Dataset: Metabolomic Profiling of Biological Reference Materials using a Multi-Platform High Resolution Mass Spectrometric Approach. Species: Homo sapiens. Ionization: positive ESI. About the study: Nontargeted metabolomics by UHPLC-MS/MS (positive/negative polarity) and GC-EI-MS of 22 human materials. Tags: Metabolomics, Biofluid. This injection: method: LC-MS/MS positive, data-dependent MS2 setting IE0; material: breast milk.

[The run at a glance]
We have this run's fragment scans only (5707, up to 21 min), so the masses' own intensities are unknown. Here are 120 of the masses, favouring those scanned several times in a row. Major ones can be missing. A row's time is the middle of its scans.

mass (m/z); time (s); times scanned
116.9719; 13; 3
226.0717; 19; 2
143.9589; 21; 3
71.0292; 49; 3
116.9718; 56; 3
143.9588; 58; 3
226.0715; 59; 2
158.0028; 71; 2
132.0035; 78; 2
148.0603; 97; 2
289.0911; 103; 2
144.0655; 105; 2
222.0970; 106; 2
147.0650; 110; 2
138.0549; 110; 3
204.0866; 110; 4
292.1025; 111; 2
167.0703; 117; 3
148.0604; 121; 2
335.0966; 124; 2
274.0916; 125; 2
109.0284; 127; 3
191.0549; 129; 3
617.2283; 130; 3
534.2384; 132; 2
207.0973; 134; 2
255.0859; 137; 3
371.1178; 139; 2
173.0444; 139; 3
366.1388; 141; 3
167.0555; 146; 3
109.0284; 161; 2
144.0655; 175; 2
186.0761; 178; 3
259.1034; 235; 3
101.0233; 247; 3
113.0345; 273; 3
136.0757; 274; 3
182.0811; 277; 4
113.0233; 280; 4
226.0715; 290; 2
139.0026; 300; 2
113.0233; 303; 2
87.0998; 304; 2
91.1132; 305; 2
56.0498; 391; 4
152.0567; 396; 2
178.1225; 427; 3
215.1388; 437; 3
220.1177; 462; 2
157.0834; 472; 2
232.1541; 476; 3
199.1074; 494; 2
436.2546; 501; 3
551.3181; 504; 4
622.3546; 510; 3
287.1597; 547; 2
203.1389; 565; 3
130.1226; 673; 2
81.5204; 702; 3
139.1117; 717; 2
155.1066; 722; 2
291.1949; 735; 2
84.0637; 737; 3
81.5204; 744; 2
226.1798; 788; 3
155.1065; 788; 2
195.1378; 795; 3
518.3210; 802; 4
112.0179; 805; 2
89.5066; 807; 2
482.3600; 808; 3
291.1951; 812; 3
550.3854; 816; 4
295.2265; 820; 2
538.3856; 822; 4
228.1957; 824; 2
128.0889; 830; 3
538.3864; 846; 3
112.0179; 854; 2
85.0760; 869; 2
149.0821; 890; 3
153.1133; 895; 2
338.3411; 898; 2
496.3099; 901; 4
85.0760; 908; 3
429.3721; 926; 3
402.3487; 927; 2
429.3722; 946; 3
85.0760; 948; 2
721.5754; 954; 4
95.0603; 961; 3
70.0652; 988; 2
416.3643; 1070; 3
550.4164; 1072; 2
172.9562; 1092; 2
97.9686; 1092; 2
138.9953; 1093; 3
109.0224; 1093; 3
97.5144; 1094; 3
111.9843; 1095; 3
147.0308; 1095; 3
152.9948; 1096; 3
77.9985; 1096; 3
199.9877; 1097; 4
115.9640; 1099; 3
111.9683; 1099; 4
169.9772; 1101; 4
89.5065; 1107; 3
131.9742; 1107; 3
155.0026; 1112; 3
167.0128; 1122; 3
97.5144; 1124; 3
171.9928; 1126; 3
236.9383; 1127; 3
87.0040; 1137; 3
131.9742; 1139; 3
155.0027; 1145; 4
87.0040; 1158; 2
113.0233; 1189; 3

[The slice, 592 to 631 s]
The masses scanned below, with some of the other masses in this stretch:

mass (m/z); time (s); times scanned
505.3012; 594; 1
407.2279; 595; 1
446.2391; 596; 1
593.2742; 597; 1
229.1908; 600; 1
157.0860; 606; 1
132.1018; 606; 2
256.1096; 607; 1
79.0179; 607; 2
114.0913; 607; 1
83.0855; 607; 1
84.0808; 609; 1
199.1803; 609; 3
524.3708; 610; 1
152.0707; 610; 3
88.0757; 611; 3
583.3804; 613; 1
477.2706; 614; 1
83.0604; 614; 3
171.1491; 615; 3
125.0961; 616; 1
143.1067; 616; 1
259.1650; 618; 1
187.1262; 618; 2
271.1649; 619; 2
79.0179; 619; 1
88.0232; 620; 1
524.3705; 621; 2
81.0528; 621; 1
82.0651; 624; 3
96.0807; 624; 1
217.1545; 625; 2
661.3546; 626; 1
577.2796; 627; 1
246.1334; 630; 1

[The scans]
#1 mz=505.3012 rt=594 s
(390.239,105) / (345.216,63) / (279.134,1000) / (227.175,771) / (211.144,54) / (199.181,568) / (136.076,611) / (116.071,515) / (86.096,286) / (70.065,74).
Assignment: C26H41N4O6+; most likely C26H40N4O6 as [M+H]+. No structure assigned.
Assigned peaks: 70.065: C4H8N+; 86.096: C5H12N+; 116.071: C5H10NO2+; 136.076: C8H10NO+; 199.181: C11H23N2O+; 211.144: C11H19N2O2+; 227.175: C12H23N2O2+; 279.134: C14H19N2O4+; 345.216: C20H29N2O3+; 390.239: C21H32N3O4+

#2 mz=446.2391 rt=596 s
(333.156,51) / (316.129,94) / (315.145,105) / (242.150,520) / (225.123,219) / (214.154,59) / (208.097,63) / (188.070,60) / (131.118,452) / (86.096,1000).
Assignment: C22H32N5O5+; most likely C22H31N5O5 as [M+H]+. No structure assigned. Likely class: Polypeptides.
Assigned peaks: 86.096: C5H12N+; 131.118: C6H15N2O+; 188.070: C11H10NO2+; 208.097: C11H14NO3+; 214.154: C10H20N3O2+; 225.123: C11H17N2O3+; 242.150: C11H20N3O3+; 315.145: C16H19N4O3+; 316.129: C16H18N3O4+; 333.156: C16H21N4O4+
Chance of each structure for C22H31N5O5 [M+H]+: CC(C)CC(N)C(=O)NC(CCC(N)=O)C(=O)NC(Cc1c[nH]c2ccccc12)C(=O)O 43%; CCC(C)C(N)C(=O)NC(CCC(N)=O)C(=O)NC(Cc1c[nH]c2ccccc12)C(=O)O 10%; other 47%

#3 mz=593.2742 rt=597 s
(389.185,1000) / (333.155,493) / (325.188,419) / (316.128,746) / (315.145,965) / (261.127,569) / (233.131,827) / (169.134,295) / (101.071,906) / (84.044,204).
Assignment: Best ion formula, uncertain: C27H41N6O7S+.
Assigned peaks: 84.044: C4H6NO+; 101.071: C4H9N2O+; 169.134: C9H17N2O+; 233.131: C10H21N2O2S+; 325.188: C15H25N4O4+

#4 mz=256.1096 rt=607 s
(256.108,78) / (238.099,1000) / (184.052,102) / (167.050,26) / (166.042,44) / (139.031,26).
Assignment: Putatively Radafaxine (C13H18ClNO2, [M+H]+): CC1NC(C)(C)COC1(O)c1cccc(Cl)c1 Could also be hydroxybupropion (CC(NC(C)(C)CO)C(=O)c1cccc(Cl)c1). (Organoheterocyclic compounds / Oxazinanes).
Assigned peaks: 139.031: C8H8Cl+; 166.042: C9H9ClN+ loss of C4H10O2; 184.052: C9H11ClNO+ loss of C4H8O; 238.099: C13H17ClNO+ loss of H2O; 256.108: C13H19ClNO2+ precursor

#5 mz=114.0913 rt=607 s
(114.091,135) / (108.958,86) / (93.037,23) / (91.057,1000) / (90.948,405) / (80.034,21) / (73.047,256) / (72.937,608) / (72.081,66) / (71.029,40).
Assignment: The ion is C6H12NO+. This ion alone may not settle the call. Much of the strong signal is not assigned to this ion.

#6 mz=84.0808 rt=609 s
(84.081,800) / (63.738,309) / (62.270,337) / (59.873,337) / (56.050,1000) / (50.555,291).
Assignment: The ion is C5H10N+. A better scan would help confirm this.

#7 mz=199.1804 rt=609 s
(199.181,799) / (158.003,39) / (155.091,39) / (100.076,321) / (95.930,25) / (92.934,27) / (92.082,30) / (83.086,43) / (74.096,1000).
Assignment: C11H23N2O+; most likely C11H22N2O as [M+H]+. No structure assigned. Likely class: Organic carbonic acids and derivatives.
Assigned peaks: 74.096: C4H12N+; 83.086: C6H11+; 100.076: C5H10NO+ loss of C6H13N; 199.181: C11H23N2O+ precursor
Chance of each structure for C11H22N2O [M+H]+: 3-cyclohexyl-1,1-diethylurea, CCN(CC)C(=O)NC1CCCCC1 20%; other 80%

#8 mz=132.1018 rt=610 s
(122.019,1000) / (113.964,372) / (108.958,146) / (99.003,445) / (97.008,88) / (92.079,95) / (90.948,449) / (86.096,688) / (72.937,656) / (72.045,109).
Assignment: C6H14NO2+; most likely C6H13NO2 as [M+H]+. No structure assigned. Much of the strong signal is not assigned to this ion.

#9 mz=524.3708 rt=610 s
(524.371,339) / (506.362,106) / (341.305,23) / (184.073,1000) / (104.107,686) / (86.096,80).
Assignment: lysophosphatidylcholine; LPC 18:0; C26H54NO7P; [M+H]+.
Assigned peaks: 86.096: C5H12N+; 104.107: C5H14NO+; 184.073: C5H15NO4P+; 506.362: C26H53NO6P+ loss of H2O; 524.371: C26H55NO7P+ precursor

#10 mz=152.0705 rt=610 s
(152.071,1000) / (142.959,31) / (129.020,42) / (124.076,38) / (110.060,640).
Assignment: C8H10NO2+; most likely C8H9NO2 as [M+H]+. No structure assigned.
Assigned peaks: 110.060: C6H8NO+ loss of C2H2O; 124.076: C7H10NO+ loss of CO; 152.071: C8H10NO2+ precursor
Chance of each structure for C8H9NO2 [M+H]+: 3-Acetamidophenol, CC(=O)Nc1cccc(O)c1 27%; Acetaminophen, CC(=O)Nc1ccc(O)cc1 5%; other 68%

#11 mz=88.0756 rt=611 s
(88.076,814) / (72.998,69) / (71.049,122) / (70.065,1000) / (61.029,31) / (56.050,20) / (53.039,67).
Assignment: C4H10NO+; most likely C4H9NO as [M+H]+. No structure assigned.
Assigned peaks: 53.039: C4H5+ loss of H2O + NH3; 70.065: C4H8N+ loss of H2O; 71.049: C4H7O+ loss of NH3; 88.076: C4H10NO+ precursor
Chance of each structure for C4H9NO [M+H]+: 3-iminobutan-2-ol, CC(=N)C(C)O 10%; 4-iminobutan-2-ol, CC(O)CC=N 8%; 4-iminobutan-1-ol, N=CCCCO 5%; other 77%

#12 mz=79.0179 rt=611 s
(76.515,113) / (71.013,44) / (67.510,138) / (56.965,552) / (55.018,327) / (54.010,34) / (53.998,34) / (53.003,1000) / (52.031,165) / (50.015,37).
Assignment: The ion is C5H3O+. May be an in-source fragment.

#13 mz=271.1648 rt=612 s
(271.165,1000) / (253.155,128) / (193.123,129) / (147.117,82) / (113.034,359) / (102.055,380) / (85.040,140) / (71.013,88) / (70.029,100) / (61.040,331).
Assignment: Best ion formula, uncertain: C13H23N2O4+.
Assigned peaks: 70.029: C3H4NO+; 71.013: C3H3O2+; 85.040: C3H5N2O+; 102.055: C4H8NO2+; 113.034: C4H5N2O2+; 147.117: C11H15+; 193.123: C12H17O2+ loss of CH6N2O2; 253.155: C13H21N2O3+ loss of H2O; 271.165: C13H23N2O4+ precursor

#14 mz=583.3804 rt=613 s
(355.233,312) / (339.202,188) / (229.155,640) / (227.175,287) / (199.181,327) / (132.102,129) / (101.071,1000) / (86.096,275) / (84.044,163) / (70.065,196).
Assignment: C28H51N6O7+; most likely C28H50N6O7 as [M+H]+. No structure assigned. Likely class: Polypeptides.
Assigned peaks: 70.065: C4H8N+; 84.044: C4H6NO+; 86.096: C5H12N+; 101.071: C4H9N2O+; 132.102: C6H14NO2+; 199.181: C11H23N2O+; 227.175: C12H23N2O2+; 229.155: C11H21N2O3+; 339.202: C16H27N4O4+; 355.233: C17H31N4O4+

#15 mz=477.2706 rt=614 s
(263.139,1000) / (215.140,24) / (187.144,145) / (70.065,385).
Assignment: C24H37N4O6+; most likely C24H36N4O6 as [M+H]+. No structure assigned.
Assigned peaks: 70.065: C4H8N+; 187.144: C9H19N2O2+; 263.139: C14H19N2O3+
Chance of each structure for C24H36N4O6 [M+H]+: CCC(C)C(NC(=O)C(N)C(C)O)C(=O)N1CCCC1C(=O)NC(Cc1ccccc1)C(=O)O (in silico) 7%; CCC(C)C(N)C(=O)NC(C(=O)N1CCCC1C(=O)NC(Cc1ccccc1)C(=O)O)C(C)O (in silico) 3%; other 90%

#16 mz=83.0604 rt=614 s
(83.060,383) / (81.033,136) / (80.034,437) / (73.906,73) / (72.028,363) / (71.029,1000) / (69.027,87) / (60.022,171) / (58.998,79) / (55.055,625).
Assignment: C4H7N2+; most likely C4H6N2 as [M+H]+. No structure assigned. Much of the strong signal is not assigned to this ion.

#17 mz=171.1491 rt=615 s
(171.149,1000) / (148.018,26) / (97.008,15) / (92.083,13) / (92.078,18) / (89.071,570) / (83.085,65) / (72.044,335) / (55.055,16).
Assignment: C9H19N2O+; most likely C9H18N2O as [M+H]+. No structure assigned.
Assigned peaks: 72.044: C3H6NO+ loss of C6H13N; 83.085: C6H11+ loss of C3H8N2O; 89.071: C3H9N2O+ loss of C6H10; 171.149: C9H19N2O+ precursor
Chance of each structure for C9H18N2O [M+H]+: 3-Cyclohexyl-1,1-dimethylurea, CN(C)C(=O)NC1CCCCC1 28%; other 72%

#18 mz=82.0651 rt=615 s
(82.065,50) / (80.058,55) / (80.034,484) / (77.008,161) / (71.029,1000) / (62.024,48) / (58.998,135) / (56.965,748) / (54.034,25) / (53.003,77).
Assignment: The ion is C5H8N+. This ion alone may not settle the call. Much of the strong signal is not assigned to this ion.

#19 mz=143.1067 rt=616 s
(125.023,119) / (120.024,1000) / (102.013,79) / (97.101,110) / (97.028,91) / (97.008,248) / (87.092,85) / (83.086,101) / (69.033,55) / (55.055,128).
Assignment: C8H15O2+; most likely C8H14O2 as [M+H]+. No structure assigned.

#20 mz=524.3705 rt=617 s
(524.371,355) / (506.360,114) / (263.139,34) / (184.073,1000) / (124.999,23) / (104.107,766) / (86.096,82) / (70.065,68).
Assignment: Level 3: LPC 18:0 | C26H54NO7P | [M+H]+.
Assigned peaks: 70.065: C4H8N+; 86.096: C5H12N+; 104.107: C5H14NO+; 184.073: C5H15NO4P+; 506.360: C26H53NO6P+ loss of H2O; 524.371: C26H55NO7P+ precursor

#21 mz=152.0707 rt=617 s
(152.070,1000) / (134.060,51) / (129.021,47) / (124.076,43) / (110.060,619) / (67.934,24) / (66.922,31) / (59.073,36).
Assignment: The ion is C8H10NO2+.
Assigned peaks: 110.060: C6H8NO+ loss of C2H2O; 124.076: C7H10NO+ loss of CO; 134.060: C8H8NO+ loss of H2O; 152.070: C8H10NO2+ precursor

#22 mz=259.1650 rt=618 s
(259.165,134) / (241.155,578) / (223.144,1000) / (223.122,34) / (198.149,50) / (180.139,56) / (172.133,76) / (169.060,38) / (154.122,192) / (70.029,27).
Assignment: C12H23N2O4+; most likely C12H22N2O4 as [M+H]+. No structure assigned. Likely class: Fatty Acyls.
Assigned peaks: 154.122: C9H16NO+; 172.133: C9H18NO2+ loss of C3H5NO2; 180.139: C11H18NO+ loss of CH5NO3; 198.149: C11H20NO2+ loss of CH3NO2; 223.144: C12H19N2O2+ loss of 2 H2O; 241.155: C12H21N2O3+ loss of H2O; 259.165: C12H23N2O4+ precursor

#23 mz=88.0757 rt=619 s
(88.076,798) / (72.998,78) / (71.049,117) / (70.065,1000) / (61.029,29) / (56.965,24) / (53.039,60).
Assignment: C4H10NO+; most likely C4H9NO as [M+H]+. No structure assigned.
Assigned peaks: 53.039: C4H5+ loss of H2O + NH3; 70.065: C4H8N+ loss of H2O; 71.049: C4H7O+ loss of NH3; 88.076: C4H10NO+ precursor
Chance of each structure for C4H9NO [M+H]+: 3-iminobutan-2-ol, CC(=N)C(C)O 10%; 4-iminobutan-2-ol, CC(O)CC=N 8%; 4-iminobutan-1-ol, N=CCCCO 5%; other 77%

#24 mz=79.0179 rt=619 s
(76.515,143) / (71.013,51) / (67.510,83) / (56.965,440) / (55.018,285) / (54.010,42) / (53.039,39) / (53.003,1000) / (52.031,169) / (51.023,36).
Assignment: The ion is C5H3O+. May be an in-source fragment.

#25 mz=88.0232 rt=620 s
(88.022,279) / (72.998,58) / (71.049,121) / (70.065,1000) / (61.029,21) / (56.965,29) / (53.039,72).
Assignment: Formula: undetermined. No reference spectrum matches.

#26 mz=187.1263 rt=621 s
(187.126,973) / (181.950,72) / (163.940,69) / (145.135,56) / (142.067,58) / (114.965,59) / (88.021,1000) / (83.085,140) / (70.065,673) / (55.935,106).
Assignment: C9H19N2S+; most likely C9H18N2S as [M+H]+. No structure assigned.
Assigned peaks: 70.065: C4H8N+; 83.085: C6H11+; 88.021: C3H6NS+ loss of C6H13N; 187.126: C9H19N2S+ precursor
Chance of each structure for C9H18N2S [M+H]+: 1,3-diethyl-1,3-diazepane-2-thione, CCN1CCCCN(CC)C1=S 16%; N,N,4-trimethylpiperidine-1-carbothioamide, CC1CCN(C(=S)N(C)C)CC1 4%; 1-cyclohexyl-3-ethylthiourea, CCNC(=S)NC1CCCCC1 4%; other 76%

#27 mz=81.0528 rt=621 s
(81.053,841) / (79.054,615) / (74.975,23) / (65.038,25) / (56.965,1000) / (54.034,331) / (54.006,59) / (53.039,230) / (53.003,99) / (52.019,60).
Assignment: Formula: undetermined. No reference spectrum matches.

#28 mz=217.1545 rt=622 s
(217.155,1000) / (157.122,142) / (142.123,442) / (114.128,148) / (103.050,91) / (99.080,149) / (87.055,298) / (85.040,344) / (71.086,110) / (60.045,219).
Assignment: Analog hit: prima-1 | O=C1C2CCN(CC2)C1(CO)CO | [M+NH4]+ | delta +14.0157 | +CH2. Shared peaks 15, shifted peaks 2. That gives C10H17NO3 ([M+NH4]+). Suggests one more CH2 (methylated form or homolog). The formula is firmer than the structure.
Assigned peaks: 60.045: C2H6NO+; 71.086: C5H11+; 85.040: C3H5N2O+; 87.055: C3H7N2O+; 99.080: C6H11O+; 103.050: C3H7N2O2+; 114.128: C7H16N+; 142.123: C8H16NO+ loss of C2H5NO2; 157.122: C9H17O2+ loss of CH4N2O; 217.155: C10H21N2O3+ precursor

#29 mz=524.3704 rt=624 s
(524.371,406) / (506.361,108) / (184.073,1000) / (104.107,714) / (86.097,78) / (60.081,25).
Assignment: [M+H]+ of LPC 18:0, C26H54NO7P (rule-based lipid annotation).
Assigned peaks: 86.097: C5H12N+; 104.107: C5H14NO+; 184.073: C5H15NO4P+; 506.361: C26H53NO6P+ loss of H2O; 524.371: C26H55NO7P+ precursor

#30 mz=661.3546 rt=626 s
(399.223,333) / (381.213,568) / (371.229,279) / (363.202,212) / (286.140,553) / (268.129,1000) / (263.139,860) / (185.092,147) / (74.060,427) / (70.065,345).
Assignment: C32H49N6O9+; most likely C32H48N6O9 as [M+H]+. No structure assigned. Likely class: Polypeptides.
Assigned peaks: 70.065: C4H8N+; 74.060: C3H8NO+; 185.092: C8H13N2O3+; 263.139: C14H19N2O3+; 268.129: C12H18N3O4+; 286.140: C12H20N3O5+; 399.223: C18H31N4O6+

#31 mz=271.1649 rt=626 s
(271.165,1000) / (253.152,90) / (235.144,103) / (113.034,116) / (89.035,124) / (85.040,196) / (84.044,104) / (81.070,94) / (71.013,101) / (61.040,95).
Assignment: Best ion formula, uncertain: C13H23N2O4+. A better scan would help confirm this.
Assigned peaks: 71.013: C3H3O2+; 81.070: C6H9+; 84.044: C4H6NO+; 85.040: C3H5N2O+; 89.035: C2H5N2O2+; 113.034: C4H5N2O2+; 235.144: C13H19N2O2+ loss of 2 H2O; 271.165: C13H23N2O4+ precursor

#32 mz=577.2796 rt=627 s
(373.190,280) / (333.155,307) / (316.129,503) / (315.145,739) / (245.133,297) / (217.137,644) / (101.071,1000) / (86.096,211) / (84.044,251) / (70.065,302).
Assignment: C27H41N6O6S+; most likely C27H40N6O6S as [M+H]+. No structure assigned.
Assigned peaks: 70.065: C4H8N+; 84.044: C4H6NO+; 86.096: C5H12N+; 101.071: C4H9N2O+; 217.137: C10H21N2OS+
Chance of each structure for C27H40N6O6S [M+H]+: CCC(C)C(NC(=O)C(N)CCSC)C(=O)NC(CCC(N)=O)C(=O)NC(Cc1c[nH]c2ccccc12)C(=O)O (in silico) 5%; CSCCC(NC(=O)C(N)CC(C)C)C(=O)NC(CCC(N)=O)C(=O)NC(Cc1c[nH]c2ccccc12)C(=O)O (in silico) 5%; CSCCC(N)C(=O)NC(CC(C)C)C(=O)NC(CCC(N)=O)C(=O)NC(Cc1c[nH]c2ccccc12)C(=O)O (in silico) 3%; other 87%

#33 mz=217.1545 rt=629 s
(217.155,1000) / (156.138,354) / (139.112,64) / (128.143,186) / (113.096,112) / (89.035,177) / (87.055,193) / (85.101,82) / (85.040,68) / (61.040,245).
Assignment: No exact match. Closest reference: prima-1, O=C1C2CCN(CC2)C1(CO)CO ([M+NH4]+ 203.1390), shifted by +14.0157 (+CH2). (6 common, 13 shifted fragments) Ion C10H21N2O3+, neutral C10H17NO3. Likely change: one more CH2 (methylated form or homolog).
Assigned peaks: 85.040: C3H5N2O+; 85.101: C6H13+; 87.055: C3H7N2O+; 89.035: C2H5N2O2+; 113.096: C7H13O+; 128.143: C8H18N+ loss of C2H3NO3; 139.112: C9H15O+ loss of CH6N2O2; 156.138: C9H18NO+ loss of CH3NO2; 217.155: C10H21N2O3+ precursor

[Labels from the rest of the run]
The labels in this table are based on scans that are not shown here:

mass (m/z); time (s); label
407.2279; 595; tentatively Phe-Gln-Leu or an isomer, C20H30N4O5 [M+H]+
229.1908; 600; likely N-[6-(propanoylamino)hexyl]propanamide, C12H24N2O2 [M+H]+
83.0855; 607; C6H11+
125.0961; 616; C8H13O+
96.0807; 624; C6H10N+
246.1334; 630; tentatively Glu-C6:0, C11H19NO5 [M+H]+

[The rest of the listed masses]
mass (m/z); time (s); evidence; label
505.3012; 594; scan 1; probably C26H40N4O6 [M+H]+
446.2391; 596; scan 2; probably C22H31N5O5 [M+H]+
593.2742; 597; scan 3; tentatively C27H41N6O7S+
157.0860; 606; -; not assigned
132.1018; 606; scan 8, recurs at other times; probably C6H13NO2 [M+H]+ (the spectrum may be mixed) (perhaps background, or a peak's tail)
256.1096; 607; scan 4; putatively Radafaxine or an isomer, C13H18ClNO2 [M+H]+
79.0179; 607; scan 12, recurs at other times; probably C5H3O+ (perhaps background, or a peak's tail)
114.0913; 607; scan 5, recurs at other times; probably C6H12NO+ (the spectrum may be mixed) (perhaps background, or a peak's tail)
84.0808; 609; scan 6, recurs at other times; probably C5H10N+ (perhaps background, or a peak's tail)
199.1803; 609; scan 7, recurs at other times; probably C11H22N2O [M+H]+ (perhaps background, or a peak's tail)
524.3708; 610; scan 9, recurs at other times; LPC 18:0, C26H54NO7P [M+H]+ (perhaps background, or a peak's tail)
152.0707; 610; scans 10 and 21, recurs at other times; probably C8H9NO2 [M+H]+ (perhaps background, or a peak's tail)
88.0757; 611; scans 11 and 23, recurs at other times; probably C4H9NO [M+H]+ (perhaps background, or a peak's tail)
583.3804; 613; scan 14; probably C28H50N6O7 [M+H]+
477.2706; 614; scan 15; probably C24H36N4O6 [M+H]+
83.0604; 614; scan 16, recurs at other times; probably C4H6N2 [M+H]+ (the spectrum may be mixed) (perhaps background, or a peak's tail)
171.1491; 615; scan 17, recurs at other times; probably C9H18N2O [M+H]+ (perhaps background, or a peak's tail)
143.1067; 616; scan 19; probably C8H14O2 [M+H]+
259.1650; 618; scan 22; probably C12H22N2O4 [M+H]+
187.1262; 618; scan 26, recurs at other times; probably C9H18N2S [M+H]+ (perhaps background, or a peak's tail)
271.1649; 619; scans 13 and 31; tentatively C13H23N2O4+
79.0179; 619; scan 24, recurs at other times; probably C5H3O+ (perhaps background, or a peak's tail)
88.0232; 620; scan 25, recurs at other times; not assigned (perhaps background, or a peak's tail)
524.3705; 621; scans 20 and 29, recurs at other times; LPC 18:0, C26H54NO7P [M+H]+ (perhaps background, or a peak's tail)
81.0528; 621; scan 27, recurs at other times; not assigned (perhaps background, or a peak's tail)
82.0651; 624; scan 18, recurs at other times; probably C5H8N+ (the spectrum may be mixed) (perhaps background, or a peak's tail)
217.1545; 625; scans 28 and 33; probably C10H17NO3 [M+NH4]+
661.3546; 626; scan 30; probably C32H48N6O9 [M+H]+
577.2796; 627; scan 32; probably C27H40N6O6S [M+H]+